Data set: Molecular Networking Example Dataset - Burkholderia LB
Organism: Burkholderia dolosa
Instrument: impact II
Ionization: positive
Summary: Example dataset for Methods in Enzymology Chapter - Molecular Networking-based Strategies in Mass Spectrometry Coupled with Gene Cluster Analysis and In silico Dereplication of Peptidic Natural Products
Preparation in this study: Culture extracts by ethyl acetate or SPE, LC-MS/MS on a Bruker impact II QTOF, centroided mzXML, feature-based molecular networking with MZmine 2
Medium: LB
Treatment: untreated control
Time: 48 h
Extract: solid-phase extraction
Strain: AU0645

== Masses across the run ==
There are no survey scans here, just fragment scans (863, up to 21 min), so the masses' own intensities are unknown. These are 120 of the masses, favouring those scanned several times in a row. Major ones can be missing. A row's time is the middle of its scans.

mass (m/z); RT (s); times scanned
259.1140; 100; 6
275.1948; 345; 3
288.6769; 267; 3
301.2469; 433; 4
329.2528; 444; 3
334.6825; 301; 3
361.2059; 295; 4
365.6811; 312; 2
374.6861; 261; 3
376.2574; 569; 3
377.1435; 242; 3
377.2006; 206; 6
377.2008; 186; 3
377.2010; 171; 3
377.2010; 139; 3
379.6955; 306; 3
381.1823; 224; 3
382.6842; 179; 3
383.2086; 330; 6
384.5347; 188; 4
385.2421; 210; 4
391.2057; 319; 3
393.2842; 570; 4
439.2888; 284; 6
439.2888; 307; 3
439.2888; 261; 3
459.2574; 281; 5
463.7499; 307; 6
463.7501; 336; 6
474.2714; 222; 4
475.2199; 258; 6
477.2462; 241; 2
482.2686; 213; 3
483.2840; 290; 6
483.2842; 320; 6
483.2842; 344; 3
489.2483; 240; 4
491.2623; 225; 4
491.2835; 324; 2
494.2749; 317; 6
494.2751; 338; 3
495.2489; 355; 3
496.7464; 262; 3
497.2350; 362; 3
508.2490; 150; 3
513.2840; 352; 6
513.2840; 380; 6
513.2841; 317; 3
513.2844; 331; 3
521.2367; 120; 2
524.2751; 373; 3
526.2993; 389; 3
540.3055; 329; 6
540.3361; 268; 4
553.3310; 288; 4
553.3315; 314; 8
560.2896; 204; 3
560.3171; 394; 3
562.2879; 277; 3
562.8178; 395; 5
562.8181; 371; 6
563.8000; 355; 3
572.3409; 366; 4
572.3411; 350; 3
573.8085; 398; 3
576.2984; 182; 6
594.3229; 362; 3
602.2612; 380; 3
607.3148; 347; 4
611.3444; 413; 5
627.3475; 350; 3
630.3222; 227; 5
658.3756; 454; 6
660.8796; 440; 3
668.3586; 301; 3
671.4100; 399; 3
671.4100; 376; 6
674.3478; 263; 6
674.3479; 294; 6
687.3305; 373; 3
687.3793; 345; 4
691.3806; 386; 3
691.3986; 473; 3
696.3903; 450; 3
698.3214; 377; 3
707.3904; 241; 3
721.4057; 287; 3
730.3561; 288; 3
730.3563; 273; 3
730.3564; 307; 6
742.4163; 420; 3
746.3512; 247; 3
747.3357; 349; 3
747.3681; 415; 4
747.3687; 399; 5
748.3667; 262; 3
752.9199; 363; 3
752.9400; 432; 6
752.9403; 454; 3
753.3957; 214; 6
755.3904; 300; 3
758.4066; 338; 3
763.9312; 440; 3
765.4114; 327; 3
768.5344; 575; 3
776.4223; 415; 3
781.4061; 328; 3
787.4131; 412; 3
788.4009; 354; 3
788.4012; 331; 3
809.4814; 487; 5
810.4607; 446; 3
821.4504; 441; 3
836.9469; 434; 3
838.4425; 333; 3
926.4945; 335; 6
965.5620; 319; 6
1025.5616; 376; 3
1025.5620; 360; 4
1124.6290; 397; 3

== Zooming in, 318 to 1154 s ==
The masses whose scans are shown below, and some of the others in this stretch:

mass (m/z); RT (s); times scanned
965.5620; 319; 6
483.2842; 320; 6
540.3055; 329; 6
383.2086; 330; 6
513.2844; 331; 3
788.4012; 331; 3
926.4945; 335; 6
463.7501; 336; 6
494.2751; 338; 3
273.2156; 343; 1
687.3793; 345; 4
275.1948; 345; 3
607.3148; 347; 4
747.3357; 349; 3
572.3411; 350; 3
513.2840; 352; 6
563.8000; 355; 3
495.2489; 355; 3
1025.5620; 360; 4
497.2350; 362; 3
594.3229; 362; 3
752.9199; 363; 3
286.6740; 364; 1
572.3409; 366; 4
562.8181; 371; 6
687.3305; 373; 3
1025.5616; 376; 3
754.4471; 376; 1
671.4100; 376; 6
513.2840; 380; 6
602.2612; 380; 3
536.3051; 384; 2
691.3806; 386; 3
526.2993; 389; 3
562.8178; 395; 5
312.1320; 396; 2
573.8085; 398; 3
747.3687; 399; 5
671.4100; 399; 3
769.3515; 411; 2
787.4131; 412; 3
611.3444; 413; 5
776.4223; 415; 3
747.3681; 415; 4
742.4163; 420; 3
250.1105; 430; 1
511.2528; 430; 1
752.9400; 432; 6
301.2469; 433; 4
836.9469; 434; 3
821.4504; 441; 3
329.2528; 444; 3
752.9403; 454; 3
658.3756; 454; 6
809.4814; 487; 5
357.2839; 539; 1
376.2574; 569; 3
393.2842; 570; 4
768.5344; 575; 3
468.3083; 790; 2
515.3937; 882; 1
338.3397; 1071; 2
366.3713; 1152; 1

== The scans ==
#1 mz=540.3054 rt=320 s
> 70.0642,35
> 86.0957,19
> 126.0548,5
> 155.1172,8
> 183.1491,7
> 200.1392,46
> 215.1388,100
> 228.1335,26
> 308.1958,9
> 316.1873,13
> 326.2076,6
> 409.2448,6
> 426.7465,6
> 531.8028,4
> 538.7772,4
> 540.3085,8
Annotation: Low-mass fragments fit 86.0957 C5H12N+, 70.0642 C4H8N+.

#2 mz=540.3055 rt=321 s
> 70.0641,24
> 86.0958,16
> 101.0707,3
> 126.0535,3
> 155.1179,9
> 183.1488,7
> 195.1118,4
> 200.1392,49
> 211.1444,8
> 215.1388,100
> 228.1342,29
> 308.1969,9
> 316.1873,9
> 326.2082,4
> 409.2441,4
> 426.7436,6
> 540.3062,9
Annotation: Low-mass fragments fit 86.0958 C5H12N+, 70.0641 C4H8N+.

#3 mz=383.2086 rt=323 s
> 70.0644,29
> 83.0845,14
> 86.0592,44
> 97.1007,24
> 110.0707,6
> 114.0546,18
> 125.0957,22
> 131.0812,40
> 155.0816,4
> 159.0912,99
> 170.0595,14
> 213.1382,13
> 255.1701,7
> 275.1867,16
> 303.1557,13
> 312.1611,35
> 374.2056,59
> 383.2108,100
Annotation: Low-mass fragments fit 97.1007 C7H13+, 86.0592 C4H8NO+, 83.0845 C6H11+, 70.0644 C4H8N+.

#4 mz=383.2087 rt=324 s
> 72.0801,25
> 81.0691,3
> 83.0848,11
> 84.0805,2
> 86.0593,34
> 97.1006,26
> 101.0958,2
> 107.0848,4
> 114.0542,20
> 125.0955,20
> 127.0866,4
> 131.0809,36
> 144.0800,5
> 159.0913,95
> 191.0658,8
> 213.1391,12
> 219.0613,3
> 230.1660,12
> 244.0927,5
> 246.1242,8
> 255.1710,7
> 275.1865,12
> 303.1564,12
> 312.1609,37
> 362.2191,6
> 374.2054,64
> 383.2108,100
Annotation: Low-mass fragments fit 97.1006 C7H13+, 86.0593 C4H8NO+, 83.0848 C6H11+, 72.0801 C4H10N+.

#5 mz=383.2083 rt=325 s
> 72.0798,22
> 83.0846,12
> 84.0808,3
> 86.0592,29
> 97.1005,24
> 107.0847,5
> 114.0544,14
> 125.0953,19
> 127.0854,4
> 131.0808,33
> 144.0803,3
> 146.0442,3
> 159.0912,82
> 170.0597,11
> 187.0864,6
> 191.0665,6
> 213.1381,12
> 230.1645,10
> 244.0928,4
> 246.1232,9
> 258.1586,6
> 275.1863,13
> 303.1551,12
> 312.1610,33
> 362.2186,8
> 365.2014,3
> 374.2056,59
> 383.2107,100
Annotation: Low-mass fragments fit 97.1005 C7H13+, 86.0592 C4H8NO+, 83.0846 C6H11+, 72.0798 C4H10N+.

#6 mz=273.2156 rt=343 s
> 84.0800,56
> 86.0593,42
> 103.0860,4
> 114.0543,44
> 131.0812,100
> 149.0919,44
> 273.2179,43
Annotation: Ion C14H29N2O3+, likely [M+H]+ of C14H28N2O3; structure open. Class: Carboxylic acids and derivatives.
Assigned peaks:
- 84.0800 = C5H10N+
- 86.0593 = C4H8NO+
- 103.0860 = C4H11N2O+
- 114.0543 = C5H8NO2+
- 131.0812 = C5H11N2O2+
- 149.0919 = C5H13N2O3+
- 273.2179 = precursor

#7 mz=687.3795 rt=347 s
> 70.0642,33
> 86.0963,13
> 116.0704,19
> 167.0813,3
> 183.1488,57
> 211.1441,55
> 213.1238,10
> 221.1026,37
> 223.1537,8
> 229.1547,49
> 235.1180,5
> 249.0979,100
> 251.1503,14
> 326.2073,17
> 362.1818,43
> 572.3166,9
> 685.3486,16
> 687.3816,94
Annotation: Ion C33H51N8O8+, likely [M+H]+ of C33H50N8O8; structure open. Class: Polypeptides.
Assigned peaks:
- 70.0642 = C4H8N+
- 86.0963 = C5H12N+
- 116.0704 = C5H10NO2+
- 183.1488 = C10H19N2O+
- 211.1441 = C11H19N2O2+
- 213.1238 = C10H17N2O3+
- 229.1547 = C11H21N2O3+
- 687.3816 = precursor

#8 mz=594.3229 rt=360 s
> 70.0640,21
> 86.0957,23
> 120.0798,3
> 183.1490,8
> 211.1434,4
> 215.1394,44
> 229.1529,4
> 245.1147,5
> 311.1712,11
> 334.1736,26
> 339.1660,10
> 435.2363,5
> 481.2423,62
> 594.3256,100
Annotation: Best ion formula, uncertain: C30H45N5NaO6+.
Candidates for C30H45N5O6 [M+Na]+, with the chance of each:
- CC(C)CC(NC(=O)C(Cc1ccccc1)NC(=O)C1CCCN1C(=O)C1CCCN1C(=O)C(N)C(C)C)C(=O)O 13%
- not listed 87%
Assigned peaks:
- 70.0640 = C4H8N+
- 86.0957 = C5H12N+
- 183.1490 = C10H19N2O+
- 594.3256 = precursor

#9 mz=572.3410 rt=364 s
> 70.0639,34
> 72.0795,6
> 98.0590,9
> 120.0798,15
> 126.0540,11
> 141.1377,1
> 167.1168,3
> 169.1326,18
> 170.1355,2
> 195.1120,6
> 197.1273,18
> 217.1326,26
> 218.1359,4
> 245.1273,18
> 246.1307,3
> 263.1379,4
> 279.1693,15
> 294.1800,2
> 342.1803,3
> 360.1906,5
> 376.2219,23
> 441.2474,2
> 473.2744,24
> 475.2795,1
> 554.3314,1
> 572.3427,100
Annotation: [M+H]+ of C30H45N5O6; a weak lead is CC(C)CC(NC(=O)C(Cc1ccccc1)NC(=O)C1CCCN1C(=O)C1CCCN1C(=O)C(N)C(C)C)C(=O)O or something close to it. Class: Polypeptides.
Assigned peaks:
- 70.0639 = C4H8N+
- 72.0795 = C4H10N+
- 98.0590 = C5H8NO+
- 120.0798 = C8H10N+
- 126.0540 = C6H8NO2+
- 167.1168 = C9H15N2O+
- 169.1326 = C9H17N2O+
- 195.1120 = C10H15N2O2+
- 197.1273 = C10H17N2O2+
- 217.1326 = C13H17N2O+
- 245.1273 = C14H17N2O2+
- 263.1379 = C14H19N2O3+
- 279.1693 = C15H23N2O3+
- 294.1800 = C15H24N3O3+
- 342.1803 = C19H24N3O3+
- 441.2474 = C24H33N4O4+
- 473.2744 = C25H37N4O5+
- 572.3427 = precursor

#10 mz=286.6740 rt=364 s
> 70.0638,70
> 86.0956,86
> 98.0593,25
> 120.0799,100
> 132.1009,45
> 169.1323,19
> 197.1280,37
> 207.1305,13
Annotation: Low-mass fragments fit 86.0956 C5H12N+, 70.0638 C4H8N+.

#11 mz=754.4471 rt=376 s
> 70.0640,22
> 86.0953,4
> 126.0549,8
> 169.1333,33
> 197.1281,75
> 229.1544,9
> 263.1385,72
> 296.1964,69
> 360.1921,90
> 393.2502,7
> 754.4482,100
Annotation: Ion formula C39H60N7O8+; adduct and structure open. Class: Polypeptides.
Assigned peaks:
- 70.0640 = C4H8N+
- 86.0953 = C5H12N+
- 126.0549 = C6H8NO2+
- 169.1333 = C9H17N2O+
- 197.1281 = C10H17N2O2+
- 229.1544 = C11H21N2O3+
- 263.1385 = C14H19N2O3+
- 296.1964 = C15H26N3O3+
- 754.4482 = precursor

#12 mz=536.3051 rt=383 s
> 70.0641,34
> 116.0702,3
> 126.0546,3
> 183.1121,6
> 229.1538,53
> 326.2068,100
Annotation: Ion C26H42N5O7+, likely [M+H]+ of C26H41N5O7; structure open. Class: Polypeptides.
Candidates for C26H41N5O7 [M+H]+, with the chance of each:
- CC(C)CC(NC(=O)C1CCCN1C(=O)C1CCCN1C(=O)C(NC(=O)C1CCC(=O)N1)C(C)C)C(=O)O (in silico) 8%
- CCC(C)C(NC(=O)C1CCCN1C(=O)C1CCCN1C(=O)C(NC(=O)C1CCC(=O)N1)C(C)C)C(=O)O (in silico) 5%
- not listed 87%
Assigned peaks:
- 70.0641 = C4H8N+
- 183.1121 = C9H15N2O2+
- 229.1538 = C11H21N2O3+
- 326.2068 = C16H28N3O4+

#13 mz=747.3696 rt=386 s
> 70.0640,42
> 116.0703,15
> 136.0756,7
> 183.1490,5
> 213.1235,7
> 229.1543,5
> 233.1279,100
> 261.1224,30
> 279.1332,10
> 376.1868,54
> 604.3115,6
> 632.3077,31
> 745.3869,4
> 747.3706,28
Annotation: Ion C39H51N6O9+, likely [M+H]+ of C39H50N6O9; structure open. Class: Polypeptides.
Candidates for C39H50N6O9 [M+H]+, with the chance of each:
- CC(C)CC(NC(=O)C(Cc1ccccc1)NC(=O)C1CCC(=O)N1)C(=O)N1CCCC1C(=O)NC(Cc1ccc(O)cc1)C(=O)N1CCCC1C(=O)O (in silico) 16%
- not listed 84%
Assigned peaks:
- 70.0640 = C4H8N+
- 116.0703 = C5H10NO2+
- 136.0756 = C8H10NO+
- 183.1490 = C10H19N2O+
- 213.1235 = C10H17N2O3+
- 229.1543 = C11H21N2O3+
- 233.1279 = C13H17N2O2+
- 261.1224 = C14H17N2O3+
- 632.3077 = C34H42N5O7+
- 747.3706 = precursor

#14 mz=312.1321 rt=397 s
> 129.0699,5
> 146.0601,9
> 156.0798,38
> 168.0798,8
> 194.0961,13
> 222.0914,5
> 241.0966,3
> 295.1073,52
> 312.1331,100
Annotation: Ion formula C17H18N3O3+; adduct and structure open.
Assigned peaks:
- 129.0699 = C10H9+
- 146.0601 = C9H8NO+
- 156.0798 = C11H10N+
- 168.0798 = C12H10N+
- 194.0961 = C14H12N+
- 222.0914 = C15H12NO+
- 241.0966 = C14H13N2O2+
- 295.1073 = C17H15N2O3+
- 312.1331 = precursor

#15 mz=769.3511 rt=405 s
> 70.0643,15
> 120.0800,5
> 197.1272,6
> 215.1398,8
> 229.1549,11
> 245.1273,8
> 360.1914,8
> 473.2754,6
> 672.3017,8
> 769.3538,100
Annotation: Ion C39H50N6NaO9+, likely [M+Na]+ of C39H50N6O9; structure open. Class: Polypeptides. Another ion of the same compound would help confirm this.
Assigned peaks:
- 70.0643 = C4H8N+
- 120.0800 = C8H10N+
- 769.3538 = precursor

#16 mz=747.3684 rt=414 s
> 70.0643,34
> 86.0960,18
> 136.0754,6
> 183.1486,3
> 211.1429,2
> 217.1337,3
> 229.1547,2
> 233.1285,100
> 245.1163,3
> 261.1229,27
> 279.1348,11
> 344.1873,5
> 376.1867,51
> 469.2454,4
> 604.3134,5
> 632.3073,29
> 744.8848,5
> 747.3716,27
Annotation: Elutes with scan 15, and the two masses fit one molecule, C39H50N6O9, as [M+Na]+ there and [M+H]+ here. So this ion is probably C39H51N6O9+.
Candidates for C39H50N6O9 [M+H]+, with the chance of each:
- CC(C)CC(NC(=O)C(Cc1ccccc1)NC(=O)C1CCC(=O)N1)C(=O)N1CCCC1C(=O)NC(Cc1ccc(O)cc1)C(=O)N1CCCC1C(=O)O (in silico) 16%
- not listed 84%
Assigned peaks:
- 70.0643 = C4H8N+
- 86.0960 = C5H12N+
- 136.0754 = C8H10NO+
- 233.1285 = C13H17N2O2+
- 261.1229 = C14H17N2O3+
- 632.3073 = C34H42N5O7+
- 747.3716 = precursor

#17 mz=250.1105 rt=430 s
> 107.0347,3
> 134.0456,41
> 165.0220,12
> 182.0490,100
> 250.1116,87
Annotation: Ion C11H16N5S+, likely [M+H]+ of C11H15N5S; structure open. Class: Imidazopyrimidines.
Candidates for C11H15N5S [M+H]+, with the chance of each:
- N-(3-methylbut-2-enyl)-2-methylsulfanyl-7H-purin-6-amine, CSc1nc(NCC=C(C)C)c2[nH]cnc2n1 34%
- not listed 66%
Assigned peaks:
- 134.0456 = C5H4N5+
- 165.0220 = C6H5N4S+
- 182.0490 = C6H8N5S+
- 250.1116 = precursor

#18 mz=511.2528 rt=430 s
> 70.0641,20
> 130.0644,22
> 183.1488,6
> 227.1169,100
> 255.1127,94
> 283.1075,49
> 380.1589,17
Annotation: Ion C27H35N4O6+, likely [M+H]+ of C27H34N4O6; structure open.
Assigned peaks:
- 70.0641 = C4H8N+
- 130.0644 = C9H8N+
- 183.1488 = C10H19N2O+
- 227.1169 = C14H15N2O+
- 255.1127 = C15H15N2O2+
- 283.1075 = C16H15N2O3+
- 380.1589 = C21H22N3O4+

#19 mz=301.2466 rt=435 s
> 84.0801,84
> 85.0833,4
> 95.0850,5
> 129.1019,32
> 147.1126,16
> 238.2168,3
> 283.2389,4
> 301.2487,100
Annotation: Level 3: C16H32N2O3 | [M+H]+ | Lys-C10:0 or isomer | CCCCCCCCCC(=O)NC(CCCCN)C(=O)O The isomer C10:0 N-Acyl Lysine (CCCCCCCCCC(=O)NCCCCC(N)C(=O)O) fits about as well.
Assigned peaks:
- 84.0801 = C5H10N+
- 95.0850 = C7H11+
- 129.1019 = C6H13N2O+
- 147.1126 = C6H15N2O2+
- 238.2168 = C15H28NO+
- 283.2389 = C16H31N2O2+
- 301.2487 = precursor

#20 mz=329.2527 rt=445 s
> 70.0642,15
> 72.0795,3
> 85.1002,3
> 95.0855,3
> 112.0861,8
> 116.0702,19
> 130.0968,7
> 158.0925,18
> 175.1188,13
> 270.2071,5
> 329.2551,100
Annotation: Ion C16H33N4O3+, likely [M+H]+ of C16H32N4O3; structure open. Class: Carboxylic acids and derivatives.
Assigned peaks:
- 70.0642 = C4H8N+
- 72.0795 = C4H10N+
- 85.1002 = C6H13+
- 95.0855 = C7H11+
- 112.0861 = C5H10N3+
- 116.0702 = C5H10NO2+
- 130.0968 = C5H12N3O+
- 158.0925 = C6H12N3O2+
- 175.1188 = C6H15N4O2+
- 270.2071 = C15H28NO3+
- 329.2551 = precursor

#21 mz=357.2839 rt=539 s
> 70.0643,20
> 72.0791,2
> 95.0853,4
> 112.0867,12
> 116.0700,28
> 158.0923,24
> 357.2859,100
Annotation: Ion C18H37N4O3+, likely [M+H]+ of C18H36N4O3; structure open.
Assigned peaks:
- 70.0643 = C4H8N+
- 72.0791 = C4H10N+
- 95.0853 = C7H11+
- 112.0867 = C5H10N3+
- 116.0700 = C5H10NO2+
- 158.0923 = C6H12N3O2+
- 357.2859 = precursor

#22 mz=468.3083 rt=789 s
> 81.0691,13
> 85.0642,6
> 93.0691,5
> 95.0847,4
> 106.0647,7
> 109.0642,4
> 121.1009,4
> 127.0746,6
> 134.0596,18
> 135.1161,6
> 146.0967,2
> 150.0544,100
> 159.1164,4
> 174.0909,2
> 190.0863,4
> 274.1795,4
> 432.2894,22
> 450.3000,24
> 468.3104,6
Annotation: Ion C29H42NO4+, likely [M+H]+ of C29H41NO4; structure open. Class: Prenol lipids.
Candidates for C29H41NO4 [M+H]+, with the chance of each:
- Xanthomonic acid, CC(=CCCC(C)=CCc1cc(C(=O)O)ccc1N)CCC=C(C)CCC=C(C)CCC(=O)O 48%
- not listed 52%
Assigned peaks:
- 81.0691 = C6H9+
- 85.0642 = C5H9O+
- 93.0691 = C7H9+
- 106.0647 = C7H8N+
- 127.0746 = C7H11O2+
- 134.0596 = C8H8NO+
- 135.1161 = C10H15+
- 150.0544 = C8H8NO2+
- 190.0863 = C11H12NO2+
- 274.1795 = C17H24NO2+
- 432.2894 = C29H38NO2+
- 450.3000 = C29H40NO3+
- 468.3104 = precursor

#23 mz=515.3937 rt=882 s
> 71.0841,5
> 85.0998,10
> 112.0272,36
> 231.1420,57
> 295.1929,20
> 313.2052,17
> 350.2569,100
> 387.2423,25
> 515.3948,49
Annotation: Low-mass fragments fit 85.0998 C6H13+, 71.0841 C5H11+.

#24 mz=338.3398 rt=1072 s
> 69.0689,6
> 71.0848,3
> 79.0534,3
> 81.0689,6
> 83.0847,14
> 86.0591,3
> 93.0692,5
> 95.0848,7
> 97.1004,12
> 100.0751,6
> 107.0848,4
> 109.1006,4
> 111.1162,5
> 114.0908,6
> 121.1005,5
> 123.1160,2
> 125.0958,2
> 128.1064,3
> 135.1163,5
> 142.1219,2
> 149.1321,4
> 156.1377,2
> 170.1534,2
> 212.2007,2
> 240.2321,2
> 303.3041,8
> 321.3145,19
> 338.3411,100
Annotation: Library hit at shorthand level: FA 22:1 amide | C22H43NO | [M+H]+. The chain is known only by its carbons and double bonds. Compound class: fatty acid amide.
Assigned peaks:
- 69.0689 = C5H9+
- 71.0848 = C5H11+
- 79.0534 = C6H7+
- 81.0689 = C6H9+
- 83.0847 = C6H11+
- 86.0591 = C4H8NO+
- 93.0692 = C7H9+
- 95.0848 = C7H11+
- 97.1004 = C7H13+
- 100.0751 = C5H10NO+
- 107.0848 = C8H11+
- 109.1006 = C8H13+
- 111.1162 = C8H15+
- 114.0908 = C6H12NO+
- 121.1005 = C9H13+
- 123.1160 = C9H15+
- 125.0958 = C8H13O+
- 128.1064 = C7H14NO+
- 135.1163 = C10H15+
- 142.1219 = C8H16NO+
- 149.1321 = C11H17+
- 156.1377 = C9H18NO+
- 170.1534 = C10H20NO+
- 212.2007 = C13H26NO+
- 240.2321 = C15H30NO+
- 303.3041 = C22H39+
- 321.3145 = C22H41O+
- 338.3411 = precursor

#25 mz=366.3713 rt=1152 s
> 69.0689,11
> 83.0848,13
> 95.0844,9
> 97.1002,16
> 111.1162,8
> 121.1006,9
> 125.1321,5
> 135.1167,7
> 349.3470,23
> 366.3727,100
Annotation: Ion formula C24H48NO+; adduct and structure open.
Assigned peaks:
- 69.0689 = C5H9+
- 83.0848 = C6H11+
- 95.0844 = C7H11+
- 97.1002 = C7H13+
- 111.1162 = C8H15+
- 121.1006 = C9H13+
- 125.1321 = C9H17+
- 135.1167 = C10H15+
- 349.3470 = C24H45O+
- 366.3727 = precursor

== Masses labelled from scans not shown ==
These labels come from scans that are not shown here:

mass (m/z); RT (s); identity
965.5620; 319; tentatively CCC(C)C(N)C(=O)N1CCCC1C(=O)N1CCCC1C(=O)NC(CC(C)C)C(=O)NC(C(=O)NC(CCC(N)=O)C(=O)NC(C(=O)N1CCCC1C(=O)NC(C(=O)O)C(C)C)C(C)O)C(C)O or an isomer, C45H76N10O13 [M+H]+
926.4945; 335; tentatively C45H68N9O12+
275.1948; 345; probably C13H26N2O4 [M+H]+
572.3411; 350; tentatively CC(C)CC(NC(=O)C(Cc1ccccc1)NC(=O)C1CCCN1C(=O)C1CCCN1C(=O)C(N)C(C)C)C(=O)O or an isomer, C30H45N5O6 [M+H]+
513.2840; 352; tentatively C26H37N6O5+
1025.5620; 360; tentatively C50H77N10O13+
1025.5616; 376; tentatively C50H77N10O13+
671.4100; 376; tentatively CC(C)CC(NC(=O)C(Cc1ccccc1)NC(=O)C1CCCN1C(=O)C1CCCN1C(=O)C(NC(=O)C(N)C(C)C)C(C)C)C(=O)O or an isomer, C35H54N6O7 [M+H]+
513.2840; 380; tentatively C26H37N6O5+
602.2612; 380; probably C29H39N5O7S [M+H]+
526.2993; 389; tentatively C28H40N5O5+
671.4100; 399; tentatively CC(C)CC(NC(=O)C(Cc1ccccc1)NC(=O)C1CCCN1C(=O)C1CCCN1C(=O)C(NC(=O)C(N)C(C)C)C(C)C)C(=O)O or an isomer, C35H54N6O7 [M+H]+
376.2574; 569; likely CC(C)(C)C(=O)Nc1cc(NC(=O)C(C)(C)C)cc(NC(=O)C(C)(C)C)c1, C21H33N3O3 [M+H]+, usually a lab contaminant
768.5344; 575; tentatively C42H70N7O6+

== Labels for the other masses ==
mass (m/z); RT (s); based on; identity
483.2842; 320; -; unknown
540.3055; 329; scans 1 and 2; unknown
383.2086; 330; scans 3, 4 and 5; unknown
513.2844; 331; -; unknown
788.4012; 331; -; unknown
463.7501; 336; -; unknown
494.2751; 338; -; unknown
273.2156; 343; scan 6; probably C14H28N2O3 [M+H]+
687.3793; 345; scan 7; probably C33H50N8O8 [M+H]+
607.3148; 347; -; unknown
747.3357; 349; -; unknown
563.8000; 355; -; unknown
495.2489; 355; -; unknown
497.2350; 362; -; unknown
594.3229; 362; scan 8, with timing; probably [M+Na]+ of the molecule that gives 572.3409 (C30H45N5O6)
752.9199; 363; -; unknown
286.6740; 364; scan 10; unknown
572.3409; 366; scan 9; tentatively CC(C)CC(NC(=O)C(Cc1ccccc1)NC(=O)C1CCCN1C(=O)C1CCCN1C(=O)C(N)C(C)C)C(=O)O or an isomer, C30H45N5O6 [M+H]+
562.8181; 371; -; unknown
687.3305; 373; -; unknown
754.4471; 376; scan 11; C39H60N7O8+
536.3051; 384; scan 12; probably C26H41N5O7 [M+H]+
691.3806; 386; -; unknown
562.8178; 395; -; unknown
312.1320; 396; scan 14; C17H18N3O3+
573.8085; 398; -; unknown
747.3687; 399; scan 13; probably C39H50N6O9 [M+H]+
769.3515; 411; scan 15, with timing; probably [M+Na]+ of the molecule that gives 747.3681 (C39H50N6O9)
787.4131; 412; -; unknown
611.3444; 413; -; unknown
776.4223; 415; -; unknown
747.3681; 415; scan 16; probably C39H50N6O9 [M+H]+
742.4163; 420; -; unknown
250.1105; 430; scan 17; probably C11H15N5S [M+H]+
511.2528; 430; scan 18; probably C27H34N4O6 [M+H]+
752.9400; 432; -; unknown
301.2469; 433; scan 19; tentatively Lys-C10:0 or an isomer, C16H32N2O3 [M+H]+
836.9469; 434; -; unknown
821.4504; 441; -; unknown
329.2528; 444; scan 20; probably C16H32N4O3 [M+H]+
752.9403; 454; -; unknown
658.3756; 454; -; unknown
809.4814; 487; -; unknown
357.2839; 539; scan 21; probably C18H36N4O3 [M+H]+
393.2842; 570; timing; probably [M+NH4]+ of the molecule that gives 376.2574 (C21H33N3O3), usually a lab contaminant
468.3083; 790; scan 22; probably C29H41NO4 [M+H]+
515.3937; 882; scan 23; unknown
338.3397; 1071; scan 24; putatively FA 22:1 amide, C22H43NO [M+H]+, usually a lab contaminant
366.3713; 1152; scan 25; C24H48NO+

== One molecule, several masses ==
- At 366 s, 2 masses probably come from one molecule, tentatively CC(C)CC(NC(=O)C(Cc1ccccc1)NC(=O)C1CCCN1C(=O)C1CCCN1C(=O)C(N)C(C)C)C(=O)O or an isomer (C30H45N5O6): 572.3409 [M+H]+ and 594.3229 [M+Na]+.
- At 415 s, 2 masses probably come from one molecule, C39H50N6O9: 747.3681 [M+H]+ and 769.3515 [M+Na]+.
- At 569 s, 2 masses probably come from one molecule, likely CC(C)(C)C(=O)Nc1cc(NC(=O)C(C)(C)C)cc(NC(=O)C(C)(C)C)c1 (C21H33N3O3), usually a lab contaminant: 376.2574 [M+H]+ and 393.2842 [M+NH4]+.